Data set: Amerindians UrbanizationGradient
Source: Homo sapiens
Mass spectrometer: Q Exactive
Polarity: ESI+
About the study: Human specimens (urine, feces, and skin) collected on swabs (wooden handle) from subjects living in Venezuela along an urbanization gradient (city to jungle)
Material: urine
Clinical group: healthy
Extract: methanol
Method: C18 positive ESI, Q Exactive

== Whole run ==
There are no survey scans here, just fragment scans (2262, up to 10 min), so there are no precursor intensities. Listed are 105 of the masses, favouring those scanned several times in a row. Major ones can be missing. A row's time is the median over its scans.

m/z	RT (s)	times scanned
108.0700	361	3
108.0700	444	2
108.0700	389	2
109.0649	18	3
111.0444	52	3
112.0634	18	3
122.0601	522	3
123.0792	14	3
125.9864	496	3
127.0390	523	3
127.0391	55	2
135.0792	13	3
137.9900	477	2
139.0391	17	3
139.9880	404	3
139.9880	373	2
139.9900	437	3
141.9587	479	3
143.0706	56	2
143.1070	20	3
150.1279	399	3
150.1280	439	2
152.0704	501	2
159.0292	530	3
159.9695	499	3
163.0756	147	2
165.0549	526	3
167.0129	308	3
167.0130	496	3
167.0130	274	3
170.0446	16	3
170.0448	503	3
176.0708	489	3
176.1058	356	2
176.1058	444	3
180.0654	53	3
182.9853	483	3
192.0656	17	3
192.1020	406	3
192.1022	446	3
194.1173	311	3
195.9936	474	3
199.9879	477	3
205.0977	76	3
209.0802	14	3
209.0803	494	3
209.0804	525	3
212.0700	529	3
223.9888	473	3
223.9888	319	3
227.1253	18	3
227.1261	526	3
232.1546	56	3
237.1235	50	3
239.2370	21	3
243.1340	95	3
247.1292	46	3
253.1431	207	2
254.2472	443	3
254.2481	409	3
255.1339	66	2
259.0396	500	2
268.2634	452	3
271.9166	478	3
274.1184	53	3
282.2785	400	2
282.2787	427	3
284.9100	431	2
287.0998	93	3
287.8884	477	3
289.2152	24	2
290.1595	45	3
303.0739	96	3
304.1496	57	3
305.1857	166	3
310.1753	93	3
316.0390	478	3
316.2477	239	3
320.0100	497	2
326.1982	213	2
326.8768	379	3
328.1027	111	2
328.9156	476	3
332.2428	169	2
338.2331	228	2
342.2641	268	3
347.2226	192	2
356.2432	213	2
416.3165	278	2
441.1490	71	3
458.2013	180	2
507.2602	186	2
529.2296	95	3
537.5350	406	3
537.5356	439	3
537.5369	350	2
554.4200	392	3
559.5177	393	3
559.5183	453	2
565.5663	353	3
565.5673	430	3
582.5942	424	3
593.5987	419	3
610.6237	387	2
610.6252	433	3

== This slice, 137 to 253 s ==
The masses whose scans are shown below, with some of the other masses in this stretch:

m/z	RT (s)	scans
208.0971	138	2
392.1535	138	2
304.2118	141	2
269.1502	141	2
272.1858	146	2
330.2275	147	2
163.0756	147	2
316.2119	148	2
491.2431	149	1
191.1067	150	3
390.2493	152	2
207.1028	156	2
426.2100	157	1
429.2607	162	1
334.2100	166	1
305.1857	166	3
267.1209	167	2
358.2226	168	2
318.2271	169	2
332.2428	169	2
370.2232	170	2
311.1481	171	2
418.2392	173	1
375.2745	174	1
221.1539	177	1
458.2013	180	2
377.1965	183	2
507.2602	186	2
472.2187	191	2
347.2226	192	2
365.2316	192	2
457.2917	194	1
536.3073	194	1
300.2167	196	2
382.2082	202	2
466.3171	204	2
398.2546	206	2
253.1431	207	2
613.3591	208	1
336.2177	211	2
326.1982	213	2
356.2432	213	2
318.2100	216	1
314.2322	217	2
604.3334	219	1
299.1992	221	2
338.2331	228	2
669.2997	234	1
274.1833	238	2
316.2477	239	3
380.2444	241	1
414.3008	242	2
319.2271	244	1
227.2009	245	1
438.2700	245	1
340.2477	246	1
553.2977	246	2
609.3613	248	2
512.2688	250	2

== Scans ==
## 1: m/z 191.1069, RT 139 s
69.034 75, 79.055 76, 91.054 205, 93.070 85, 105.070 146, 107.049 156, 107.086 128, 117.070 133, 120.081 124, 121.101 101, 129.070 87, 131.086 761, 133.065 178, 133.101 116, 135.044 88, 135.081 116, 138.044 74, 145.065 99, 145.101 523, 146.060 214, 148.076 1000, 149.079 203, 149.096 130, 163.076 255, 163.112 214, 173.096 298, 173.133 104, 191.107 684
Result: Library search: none. No formula scored well. Losses from the precursor: H2O to 173.096, C2H4 to 163.076, CH2O2 to 145.101, C2H4O2 to 131.086. Low-mass fragments fit 163.112 C11H15O+, 149.096 C10H13O+, 145.101 C11H13+, 135.081 C9H11O+, 133.101 C10H13+, 131.086 C10H11+, 129.070 C10H9+, 121.101 C9H13+, 120.081 C8H10N+, 117.070 C9H9+, 107.086 C8H11+, 107.049 C7H7O+, 105.070 C8H9+, 93.070 C7H9+, 91.054 C7H7+, 79.055 C6H7+, 69.034 C4H5O+. Often a marker: 91.054 (benzyl or tropylium); isomers are possible.

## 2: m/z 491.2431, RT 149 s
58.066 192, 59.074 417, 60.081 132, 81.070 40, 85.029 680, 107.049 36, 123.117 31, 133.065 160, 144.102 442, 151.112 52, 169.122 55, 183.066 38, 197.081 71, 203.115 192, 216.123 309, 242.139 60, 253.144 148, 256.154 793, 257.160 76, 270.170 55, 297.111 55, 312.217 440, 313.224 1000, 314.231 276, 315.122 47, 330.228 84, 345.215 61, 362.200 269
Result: Best ion formula, uncertain: C22H39N2O8S+. Confidence 0.67.
Peaks: 58.066 = C3H8N+ | 60.081 = C3H10N+ | 85.029 = C4H5O2+ | 133.065 = C9H9O+ | 144.102 = C7H14NO2+ | 151.112 = C10H15O+ | 169.122 = C10H17O2+ | 197.081 = C10H13O4+ | 216.123 = C10H18NO4+ | 242.139 = C12H20NO4+ | 253.144 = C14H21O4+ | 256.154 = C13H22NO4+ | 270.170 = C14H24NO4+ | 297.111 = C10H21N2O6S+ (C12H18O2 lost) | 312.217 = C17H30NO4+ (C5H9NO4S lost) | 315.122 = C10H23N2O7S+ (C12H16O lost) | 330.228 = C17H32NO5+ (C5H7NO3S lost) | 362.200 = C17H32NO5S+ (C5H7NO3 lost)

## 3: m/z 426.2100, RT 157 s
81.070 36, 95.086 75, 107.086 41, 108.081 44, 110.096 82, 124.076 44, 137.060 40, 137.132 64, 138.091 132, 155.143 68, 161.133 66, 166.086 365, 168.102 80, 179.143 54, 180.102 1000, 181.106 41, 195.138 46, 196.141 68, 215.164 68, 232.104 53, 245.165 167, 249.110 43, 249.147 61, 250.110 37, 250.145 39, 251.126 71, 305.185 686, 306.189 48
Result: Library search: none. No formula scored well. Low-mass fragments fit 161.133 C12H17+, 155.143 C10H19O+, 138.091 C8H12NO+, 137.132 C10H17+, 110.096 C7H12N+, 95.086 C7H11+.

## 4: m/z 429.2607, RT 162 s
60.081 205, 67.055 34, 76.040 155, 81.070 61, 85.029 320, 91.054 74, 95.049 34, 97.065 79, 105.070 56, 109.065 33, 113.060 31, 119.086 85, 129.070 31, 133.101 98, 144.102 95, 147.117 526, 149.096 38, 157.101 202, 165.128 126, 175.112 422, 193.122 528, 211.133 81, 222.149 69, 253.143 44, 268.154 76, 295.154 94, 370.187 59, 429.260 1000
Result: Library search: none. Formula candidates: C21H37N2O7+, score 0.21. Losses from the precursor: C3H9N to 370.187. Low-mass fragments fit 165.128 C11H17O+, 157.101 C12H13+, 149.096 C10H13O+, 147.117 C11H15+, 144.102 C7H14NO2+, 133.101 C10H13+, 129.070 C10H9+, 119.086 C9H11+, 113.060 C6H9O2+, 109.065 C7H9O+, 105.070 C8H9+, 97.065 C6H9O+, 95.049 C6H7O+, 91.054 C7H7+, 85.029 C4H5O2+, 81.070 C6H9+, 76.040 C2H6NO2+, 67.055 C5H7+, 60.081 C3H10N+. Often a marker: 85.029 (the acylcarnitine marker); isomers are possible.

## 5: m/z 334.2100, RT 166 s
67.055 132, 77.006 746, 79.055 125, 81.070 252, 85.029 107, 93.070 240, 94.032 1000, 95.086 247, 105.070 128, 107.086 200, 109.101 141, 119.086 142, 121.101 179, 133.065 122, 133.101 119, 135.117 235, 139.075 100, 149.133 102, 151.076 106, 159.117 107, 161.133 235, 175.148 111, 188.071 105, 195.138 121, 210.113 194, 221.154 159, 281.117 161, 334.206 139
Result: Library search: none. No formula scored well. Low-mass fragments fit 161.133 C12H17+, 149.133 C11H17+, 135.117 C10H15+, 133.101 C10H13+, 121.101 C9H13+, 119.086 C9H11+, 109.101 C8H13+, 107.086 C8H11+, 105.070 C8H9+, 95.086 C7H11+, 93.070 C7H9+, 85.029 C4H5O2+, 81.070 C6H9+, 79.055 C6H7+, 67.055 C5H7+.

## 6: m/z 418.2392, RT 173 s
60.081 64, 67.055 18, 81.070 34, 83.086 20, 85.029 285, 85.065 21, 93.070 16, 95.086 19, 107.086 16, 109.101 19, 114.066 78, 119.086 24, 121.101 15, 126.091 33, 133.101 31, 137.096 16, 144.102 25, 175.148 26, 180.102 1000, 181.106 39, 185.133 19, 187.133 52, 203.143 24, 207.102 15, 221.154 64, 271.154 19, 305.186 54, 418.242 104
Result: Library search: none. No formula scored well. Low-mass fragments fit 114.066 C4H8N3O+, 85.029 C4H5O2+, 60.081 C3H10N+. Often a marker: 85.029 (the acylcarnitine marker); isomers are possible.

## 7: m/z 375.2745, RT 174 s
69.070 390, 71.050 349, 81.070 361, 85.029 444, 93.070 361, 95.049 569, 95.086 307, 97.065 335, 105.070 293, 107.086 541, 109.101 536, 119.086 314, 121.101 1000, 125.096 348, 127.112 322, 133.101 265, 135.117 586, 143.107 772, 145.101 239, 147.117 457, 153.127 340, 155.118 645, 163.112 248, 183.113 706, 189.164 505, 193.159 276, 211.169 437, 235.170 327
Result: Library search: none. No formula scored well. Low-mass fragments fit 163.112 C11H15O+, 155.118 C8H15N2O+, 147.117 C11H15+, 145.101 C11H13+, 143.107 C8H15O2+, 135.117 C10H15+, 133.101 C10H13+, 127.112 C8H15O+, 125.096 C8H13O+, 121.101 C9H13+, 119.086 C9H11+, 109.101 C8H13+, 107.086 C8H11+, 105.070 C8H9+, 97.065 C6H9O+, 95.086 C7H11+, 95.049 C6H7O+, 93.070 C7H9+, 85.029 C4H5O2+, 81.070 C6H9+, 71.050 C4H7O+, 69.070 C5H9+.

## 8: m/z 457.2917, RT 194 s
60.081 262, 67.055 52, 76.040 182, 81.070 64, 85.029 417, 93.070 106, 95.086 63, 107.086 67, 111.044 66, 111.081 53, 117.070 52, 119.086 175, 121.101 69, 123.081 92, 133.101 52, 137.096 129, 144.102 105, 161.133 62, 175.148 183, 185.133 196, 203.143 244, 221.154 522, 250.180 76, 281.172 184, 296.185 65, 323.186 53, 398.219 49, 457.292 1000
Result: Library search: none. Formula candidates: C23H41N2O7+, score 0.49. Low-mass fragments fit 161.133 C12H17+, 144.102 C7H14NO2+, 137.096 C9H13O+, 133.101 C10H13+, 123.081 C8H11O+, 121.101 C9H13+, 119.086 C9H11+, 117.070 C9H9+, 111.081 C7H11O+, 111.044 C6H7O2+, 107.086 C8H11+, 95.086 C7H11+, 93.070 C7H9+, 85.029 C4H5O2+, 81.070 C6H9+, 76.040 C2H6NO2+, 67.055 C5H7+, 60.081 C3H10N+. Often a marker: 85.029 (the acylcarnitine marker); isomers are possible.

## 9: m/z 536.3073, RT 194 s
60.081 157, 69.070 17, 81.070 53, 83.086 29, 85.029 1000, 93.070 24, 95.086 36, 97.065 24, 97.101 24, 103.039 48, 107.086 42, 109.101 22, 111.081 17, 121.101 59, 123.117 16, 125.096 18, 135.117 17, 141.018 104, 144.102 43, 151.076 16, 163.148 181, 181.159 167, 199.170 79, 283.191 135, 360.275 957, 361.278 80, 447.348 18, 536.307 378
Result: Ion C25H46NO11+, likely [M+H]+ of C25H45NO11; structure open. Confidence 0.78. Likely class: Fatty Acyls.
Peaks: 60.081 = C3H10N+ | 81.070 = C6H9+ | 85.029 = C4H5O2+ | 103.039 = C4H7O3+ | 107.086 = C8H11+ | 121.101 = C9H13+ | 141.018 = C6H5O4+ | 144.102 = C7H14NO2+ | 163.148 = C12H19+ | 181.159 = C12H21O+ | 199.170 = C12H23O2+ | 283.191 = C16H27O4+ | 360.275 = C19H38NO5+ (C6H8O6 lost) | 536.307 = C25H46NO11+ precursor

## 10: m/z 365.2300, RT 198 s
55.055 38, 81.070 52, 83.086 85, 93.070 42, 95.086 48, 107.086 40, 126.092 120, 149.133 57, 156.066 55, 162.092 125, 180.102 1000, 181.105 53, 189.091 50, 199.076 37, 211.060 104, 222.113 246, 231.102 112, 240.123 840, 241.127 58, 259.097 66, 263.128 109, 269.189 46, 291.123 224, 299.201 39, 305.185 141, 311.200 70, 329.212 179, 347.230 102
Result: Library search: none. No formula scored well. Low-mass fragments fit 156.066 C7H10NO3+, 149.133 C11H17+, 126.092 C7H12NO+, 83.086 C6H11+, 81.070 C6H9+.

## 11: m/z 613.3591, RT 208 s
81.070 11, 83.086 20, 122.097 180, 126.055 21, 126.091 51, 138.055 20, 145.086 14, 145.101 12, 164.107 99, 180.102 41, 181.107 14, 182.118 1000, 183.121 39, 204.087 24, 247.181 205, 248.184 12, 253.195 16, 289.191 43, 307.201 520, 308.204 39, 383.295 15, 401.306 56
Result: Best ion formula, uncertain: C32H53O11+. This ion alone may not settle the call. Much of the strong signal is not assigned to this ion.

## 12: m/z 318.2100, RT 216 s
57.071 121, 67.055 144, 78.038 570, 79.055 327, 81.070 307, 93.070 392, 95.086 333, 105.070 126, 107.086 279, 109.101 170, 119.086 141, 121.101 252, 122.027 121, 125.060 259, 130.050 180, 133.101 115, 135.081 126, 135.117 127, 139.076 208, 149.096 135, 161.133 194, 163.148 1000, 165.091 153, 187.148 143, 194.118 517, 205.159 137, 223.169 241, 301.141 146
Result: Best ion formula, uncertain: C16H32NO3S+. This scan alone may not settle the call. Confidence 0.73.
Peaks: 57.071 = C4H9+ | 67.055 = C5H7+ | 78.038 = C2H8NS+ | 79.055 = C6H7+ | 81.070 = C6H9+ | 93.070 = C7H9+ | 95.086 = C7H11+ | 105.070 = C8H9+ | 107.086 = C8H11+ | 109.101 = C8H13+ | 119.086 = C9H11+ | 121.101 = C9H13+ | 122.027 = C3H8NO2S+ (C13H24O lost) | 125.060 = C7H9O2+ | 130.050 = C5H8NO3+ (C11H24S lost) | 133.101 = C10H13+ | 135.081 = C9H11O+ | 135.117 = C10H15+ | 139.076 = C8H11O2+ | 149.096 = C10H13O+ | 161.133 = C12H17+ | 163.148 = C12H19+ | 165.091 = C10H13O2+ | 187.148 = C14H19+ | 205.159 = C14H21O+ | 223.169 = C14H23O2+

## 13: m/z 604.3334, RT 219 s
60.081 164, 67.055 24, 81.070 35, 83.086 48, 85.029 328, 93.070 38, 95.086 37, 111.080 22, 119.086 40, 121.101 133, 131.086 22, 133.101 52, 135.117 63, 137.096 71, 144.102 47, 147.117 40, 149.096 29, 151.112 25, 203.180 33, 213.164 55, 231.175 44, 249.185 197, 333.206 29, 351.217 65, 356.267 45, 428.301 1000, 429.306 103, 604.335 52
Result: Ion C29H50NO12+, likely [M+H]+ of C29H49NO12; structure open. Confidence 0.81.
Peaks: 60.081 = C3H10N+ | 83.086 = C6H11+ | 85.029 = C4H5O2+ | 121.101 = C9H13+ | 133.101 = C10H13+ | 135.117 = C10H15+ | 137.096 = C9H13O+ | 144.102 = C7H14NO2+ | 213.164 = C16H21+ | 231.175 = C16H23O+ | 249.185 = C16H25O2+ | 351.217 = C20H31O5+ | 428.301 = C23H42NO6+ (C6H8O6 lost) | 604.335 = C29H50NO12+ precursor

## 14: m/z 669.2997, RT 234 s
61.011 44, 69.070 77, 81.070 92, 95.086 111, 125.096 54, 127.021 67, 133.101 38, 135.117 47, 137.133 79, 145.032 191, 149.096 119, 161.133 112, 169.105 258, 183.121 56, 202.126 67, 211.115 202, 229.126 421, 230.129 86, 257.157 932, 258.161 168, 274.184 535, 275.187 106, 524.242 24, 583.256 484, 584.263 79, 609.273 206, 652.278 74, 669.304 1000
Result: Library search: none. No formula scored well. Low-mass fragments fit 161.133 C12H17+, 149.096 C10H13O+, 137.133 C10H17+, 135.117 C10H15+, 125.096 C8H13O+, 95.086 C7H11+, 81.070 C6H9+, 69.070 C5H9+.

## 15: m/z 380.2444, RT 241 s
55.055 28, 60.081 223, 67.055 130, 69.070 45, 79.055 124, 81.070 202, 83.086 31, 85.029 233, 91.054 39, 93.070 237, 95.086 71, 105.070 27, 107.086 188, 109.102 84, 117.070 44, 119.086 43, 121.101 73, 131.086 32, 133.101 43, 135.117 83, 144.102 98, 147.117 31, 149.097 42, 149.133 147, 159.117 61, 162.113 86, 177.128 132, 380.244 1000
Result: Level 3: CAR 14:4;O | C21H33NO5 | [M+H]+.
Peaks: 55.055 = C4H7+ | 60.081 = C3H10N+ | 67.055 = C5H7+ | 69.070 = C5H9+ | 79.055 = C6H7+ | 81.070 = C6H9+ | 83.086 = C6H11+ | 85.029 = C4H5O2+ | 91.054 = C7H7+ | 93.070 = C7H9+ | 95.086 = C7H11+ | 105.070 = C8H9+ | 107.086 = C8H11+ | 109.102 = C8H13+ | 117.070 = C9H9+ | 119.086 = C9H11+ | 121.101 = C9H13+ | 131.086 = C10H11+ | 133.101 = C10H13+ | 135.117 = C10H15+ | 144.102 = C7H14NO2+ | 147.117 = C11H15+ | 149.097 = C10H13O+ | 149.133 = C11H17+ | 159.117 = C12H15+ | 162.113 = C7H16NO3+ | 177.128 = C12H17O+ | 380.244 = C21H34NO5+ precursor

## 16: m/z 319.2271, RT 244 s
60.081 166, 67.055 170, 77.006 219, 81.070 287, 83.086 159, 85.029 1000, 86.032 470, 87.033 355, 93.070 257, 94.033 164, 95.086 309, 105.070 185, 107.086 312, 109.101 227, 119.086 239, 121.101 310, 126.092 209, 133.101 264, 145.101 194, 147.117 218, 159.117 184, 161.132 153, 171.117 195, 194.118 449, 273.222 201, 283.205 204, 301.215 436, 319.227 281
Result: Ion formula C20H31O3+; adduct and structure open. Confidence 1.00.
Peaks: 67.055 = C5H7+ | 81.070 = C6H9+ | 83.086 = C6H11+ | 85.029 = C4H5O2+ | 93.070 = C7H9+ | 95.086 = C7H11+ | 105.070 = C8H9+ | 107.086 = C8H11+ | 109.101 = C8H13+ | 119.086 = C9H11+ | 121.101 = C9H13+ (C11H18O3 lost) | 133.101 = C10H13+ (C10H18O3 lost) | 145.101 = C11H13+ (C9H18O3 lost) | 147.117 = C11H15+ (C9H16O3 lost) | 159.117 = C12H15+ (C8H16O3 lost) | 161.132 = C12H17+ (C8H14O3 lost) | 171.117 = C13H15+ (C7H16O3 lost) | 273.222 = C19H29O+ (CH2O2 lost) | 283.205 = C20H27O+ (2 H2O lost) | 301.215 = C20H29O2+ (H2O lost) | 319.227 = C20H31O3+ precursor

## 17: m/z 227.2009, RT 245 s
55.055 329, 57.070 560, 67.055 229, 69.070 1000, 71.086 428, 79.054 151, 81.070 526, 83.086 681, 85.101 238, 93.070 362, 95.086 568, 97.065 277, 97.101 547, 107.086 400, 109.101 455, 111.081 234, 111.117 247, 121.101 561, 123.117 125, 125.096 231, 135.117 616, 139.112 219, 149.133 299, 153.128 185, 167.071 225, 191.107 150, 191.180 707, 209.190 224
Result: Ion formula C14H27O2+; adduct and structure open. Confidence 1.00.
Peaks: 55.055 = C4H7+ (C10H20O2 lost) | 57.070 = C4H9+ (C10H18O2 lost) | 67.055 = C5H7+ (C9H20O2 lost) | 69.070 = C5H9+ (C9H18O2 lost) | 71.086 = C5H11+ (C9H16O2 lost) | 79.054 = C6H7+ | 81.070 = C6H9+ (C8H18O2 lost) | 83.086 = C6H11+ (C8H16O2 lost) | 85.101 = C6H13+ (C8H14O2 lost) | 93.070 = C7H9+ | 95.086 = C7H11+ (C7H16O2 lost) | 97.065 = C6H9O+ (C8H18O lost) | 97.101 = C7H13+ (C7H14O2 lost) | 107.086 = C8H11+ | 109.101 = C8H13+ (C6H14O2 lost) | 111.081 = C7H11O+ (C7H16O lost) | 111.117 = C8H15+ (C6H12O2 lost) | 121.101 = C9H13+ | 123.117 = C9H15+ (C5H12O2 lost) | 125.096 = C8H13O+ (C6H14O lost) | 139.112 = C9H15O+ (C5H12O lost) | 149.133 = C11H17+ | 153.128 = C10H17O+ (C4H10O lost) | 191.180 = C14H23+ (2 H2O lost) | 209.190 = C14H25O+ (H2O lost)

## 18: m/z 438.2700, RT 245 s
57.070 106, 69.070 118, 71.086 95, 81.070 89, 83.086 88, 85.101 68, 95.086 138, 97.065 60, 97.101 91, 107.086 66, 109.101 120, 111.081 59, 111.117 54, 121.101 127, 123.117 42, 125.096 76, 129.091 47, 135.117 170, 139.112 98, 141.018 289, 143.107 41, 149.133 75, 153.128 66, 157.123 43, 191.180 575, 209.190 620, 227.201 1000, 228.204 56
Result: Ion C20H40NO9+, likely [M+NH4]+ of C20H36O9; structure open. Confidence 0.99.
Peaks: 57.070 = C4H9+ | 69.070 = C5H9+ | 71.086 = C5H11+ | 81.070 = C6H9+ | 83.086 = C6H11+ | 85.101 = C6H13+ | 95.086 = C7H11+ | 97.065 = C6H9O+ | 97.101 = C7H13+ | 107.086 = C8H11+ | 109.101 = C8H13+ | 111.081 = C7H11O+ | 111.117 = C8H15+ | 121.101 = C9H13+ | 123.117 = C9H15+ | 125.096 = C8H13O+ | 129.091 = C7H13O2+ | 135.117 = C10H15+ | 139.112 = C9H15O+ | 141.018 = C6H5O4+ | 143.107 = C8H15O2+ | 149.133 = C11H17+ | 153.128 = C10H17O+ | 157.123 = C9H17O2+ | 191.180 = C14H23+ | 209.190 = C14H25O+ | 227.201 = C14H27O2+

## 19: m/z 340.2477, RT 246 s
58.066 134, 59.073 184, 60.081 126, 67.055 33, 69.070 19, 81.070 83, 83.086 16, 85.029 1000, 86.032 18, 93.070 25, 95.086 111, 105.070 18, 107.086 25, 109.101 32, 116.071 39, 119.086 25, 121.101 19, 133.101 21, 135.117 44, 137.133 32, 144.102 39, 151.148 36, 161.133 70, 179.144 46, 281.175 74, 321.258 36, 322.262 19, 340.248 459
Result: Lipid: CAR 12:2 (C19H33NO4, [M+H]+).
Peaks: 58.066 = C3H8N+ | 60.081 = C3H10N+ | 81.070 = C6H9+ | 85.029 = C4H5O2+ | 95.086 = C7H11+ | 135.117 = C10H15+ | 161.133 = C12H17+ (C7H17NO4 lost) | 179.144 = C12H19O+ (C7H15NO3 lost) | 281.175 = C16H25O4+ (C3H9N lost) | 340.248 = C19H34NO4+ precursor

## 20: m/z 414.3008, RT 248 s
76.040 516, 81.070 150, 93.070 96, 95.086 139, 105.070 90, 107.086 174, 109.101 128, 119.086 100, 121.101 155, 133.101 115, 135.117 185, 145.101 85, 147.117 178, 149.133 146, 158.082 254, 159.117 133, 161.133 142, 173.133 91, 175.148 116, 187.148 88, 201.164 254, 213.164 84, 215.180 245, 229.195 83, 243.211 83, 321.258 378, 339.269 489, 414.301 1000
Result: Ion formula C26H40NO3+; adduct and structure open. Confidence 1.00. Likely class: Steroids and steroid derivatives.
Peaks: 76.040 = C2H6NO2+ | 81.070 = C6H9+ | 93.070 = C7H9+ | 95.086 = C7H11+ | 105.070 = C8H9+ | 107.086 = C8H11+ | 109.101 = C8H13+ | 119.086 = C9H11+ | 121.101 = C9H13+ | 133.101 = C10H13+ | 135.117 = C10H15+ | 145.101 = C11H13+ | 147.117 = C11H15+ | 149.133 = C11H17+ | 158.082 = C7H12NO3+ | 159.117 = C12H15+ | 161.133 = C12H17+ | 173.133 = C13H17+ | 175.148 = C13H19+ | 187.148 = C14H19+ | 201.164 = C15H21+ | 213.164 = C16H21+ | 215.180 = C16H23+ (C10H17NO3 lost) | 229.195 = C17H25+ (C9H15NO3 lost) | 243.211 = C18H27+ (C8H13NO3 lost) | 321.258 = C24H33+ (C2H7NO3 lost) | 339.269 = C24H35O+ (C2H5NO2 lost) | 414.301 = C26H40NO3+ precursor

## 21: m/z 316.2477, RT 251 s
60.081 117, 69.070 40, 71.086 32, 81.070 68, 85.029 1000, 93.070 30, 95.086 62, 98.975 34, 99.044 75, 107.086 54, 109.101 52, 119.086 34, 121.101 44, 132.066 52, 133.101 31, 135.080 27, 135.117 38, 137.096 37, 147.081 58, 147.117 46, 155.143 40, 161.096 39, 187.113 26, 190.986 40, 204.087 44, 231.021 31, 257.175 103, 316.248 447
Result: [M+H]+ of CAR 10:0, C17H33NO4 (rule-based lipid annotation).
Peaks: 60.081 = C3H10N+ | 69.070 = C5H9+ | 81.070 = C6H9+ | 85.029 = C4H5O2+ | 95.086 = C7H11+ | 99.044 = C5H7O2+ | 107.086 = C8H11+ | 109.101 = C8H13+ | 121.101 = C9H13+ | 132.066 = C5H10NO3+ (C12H24O lost) | 147.081 = C10H11O+ | 147.117 = C11H15+ | 155.143 = C10H19O+ (C7H15NO3 lost) | 257.175 = C14H25O4+ (C3H9N lost) | 316.248 = C17H34NO4+ precursor

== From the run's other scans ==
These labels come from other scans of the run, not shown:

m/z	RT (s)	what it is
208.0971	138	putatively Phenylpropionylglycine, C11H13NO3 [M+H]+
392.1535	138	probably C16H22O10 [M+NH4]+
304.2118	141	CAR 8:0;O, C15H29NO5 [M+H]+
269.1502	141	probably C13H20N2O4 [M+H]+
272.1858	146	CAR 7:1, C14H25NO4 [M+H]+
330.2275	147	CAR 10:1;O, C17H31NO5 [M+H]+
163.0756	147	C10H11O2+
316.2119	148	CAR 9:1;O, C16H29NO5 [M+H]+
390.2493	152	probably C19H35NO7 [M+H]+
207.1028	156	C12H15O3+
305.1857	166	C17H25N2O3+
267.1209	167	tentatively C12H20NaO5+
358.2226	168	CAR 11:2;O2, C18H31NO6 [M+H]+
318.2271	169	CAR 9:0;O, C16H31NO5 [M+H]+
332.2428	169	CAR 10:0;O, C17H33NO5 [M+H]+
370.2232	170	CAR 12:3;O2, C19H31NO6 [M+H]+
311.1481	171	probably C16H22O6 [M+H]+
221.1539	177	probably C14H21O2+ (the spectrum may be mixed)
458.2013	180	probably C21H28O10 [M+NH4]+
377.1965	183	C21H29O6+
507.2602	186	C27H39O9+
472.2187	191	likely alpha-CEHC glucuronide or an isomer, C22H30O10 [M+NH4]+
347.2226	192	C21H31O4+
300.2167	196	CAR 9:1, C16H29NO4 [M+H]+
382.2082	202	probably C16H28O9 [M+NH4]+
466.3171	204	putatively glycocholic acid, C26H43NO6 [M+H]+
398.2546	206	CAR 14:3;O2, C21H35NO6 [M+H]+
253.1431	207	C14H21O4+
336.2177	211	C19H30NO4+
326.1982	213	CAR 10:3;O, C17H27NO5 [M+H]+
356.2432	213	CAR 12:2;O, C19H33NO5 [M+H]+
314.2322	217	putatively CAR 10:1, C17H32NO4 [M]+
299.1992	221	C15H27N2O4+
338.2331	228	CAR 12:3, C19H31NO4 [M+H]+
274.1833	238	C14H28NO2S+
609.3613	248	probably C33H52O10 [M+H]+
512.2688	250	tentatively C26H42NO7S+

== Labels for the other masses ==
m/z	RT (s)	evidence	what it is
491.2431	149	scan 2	tentatively C22H39N2O8S+
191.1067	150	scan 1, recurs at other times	unassigned (perhaps background, or a peak's tail)
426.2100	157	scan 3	unassigned
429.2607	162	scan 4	unassigned
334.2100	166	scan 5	unassigned
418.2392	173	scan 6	unassigned
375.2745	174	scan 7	unassigned
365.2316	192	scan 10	unassigned
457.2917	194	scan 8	unassigned
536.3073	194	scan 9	probably C25H45NO11 [M+H]+
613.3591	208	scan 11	tentatively C32H53O11+ (the spectrum may be mixed)
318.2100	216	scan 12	tentatively C16H32NO3S+
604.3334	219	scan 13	probably C29H49NO12 [M+H]+
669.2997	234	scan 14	unassigned
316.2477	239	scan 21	CAR 10:0, C17H33NO4 [M+H]+
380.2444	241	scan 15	CAR 14:4;O, C21H33NO5 [M+H]+
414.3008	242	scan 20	C26H40NO3+
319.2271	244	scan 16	C20H31O3+
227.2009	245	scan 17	C14H27O2+
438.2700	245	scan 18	probably C20H36O9 [M+NH4]+
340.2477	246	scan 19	CAR 12:2, C19H33NO4 [M+H]+
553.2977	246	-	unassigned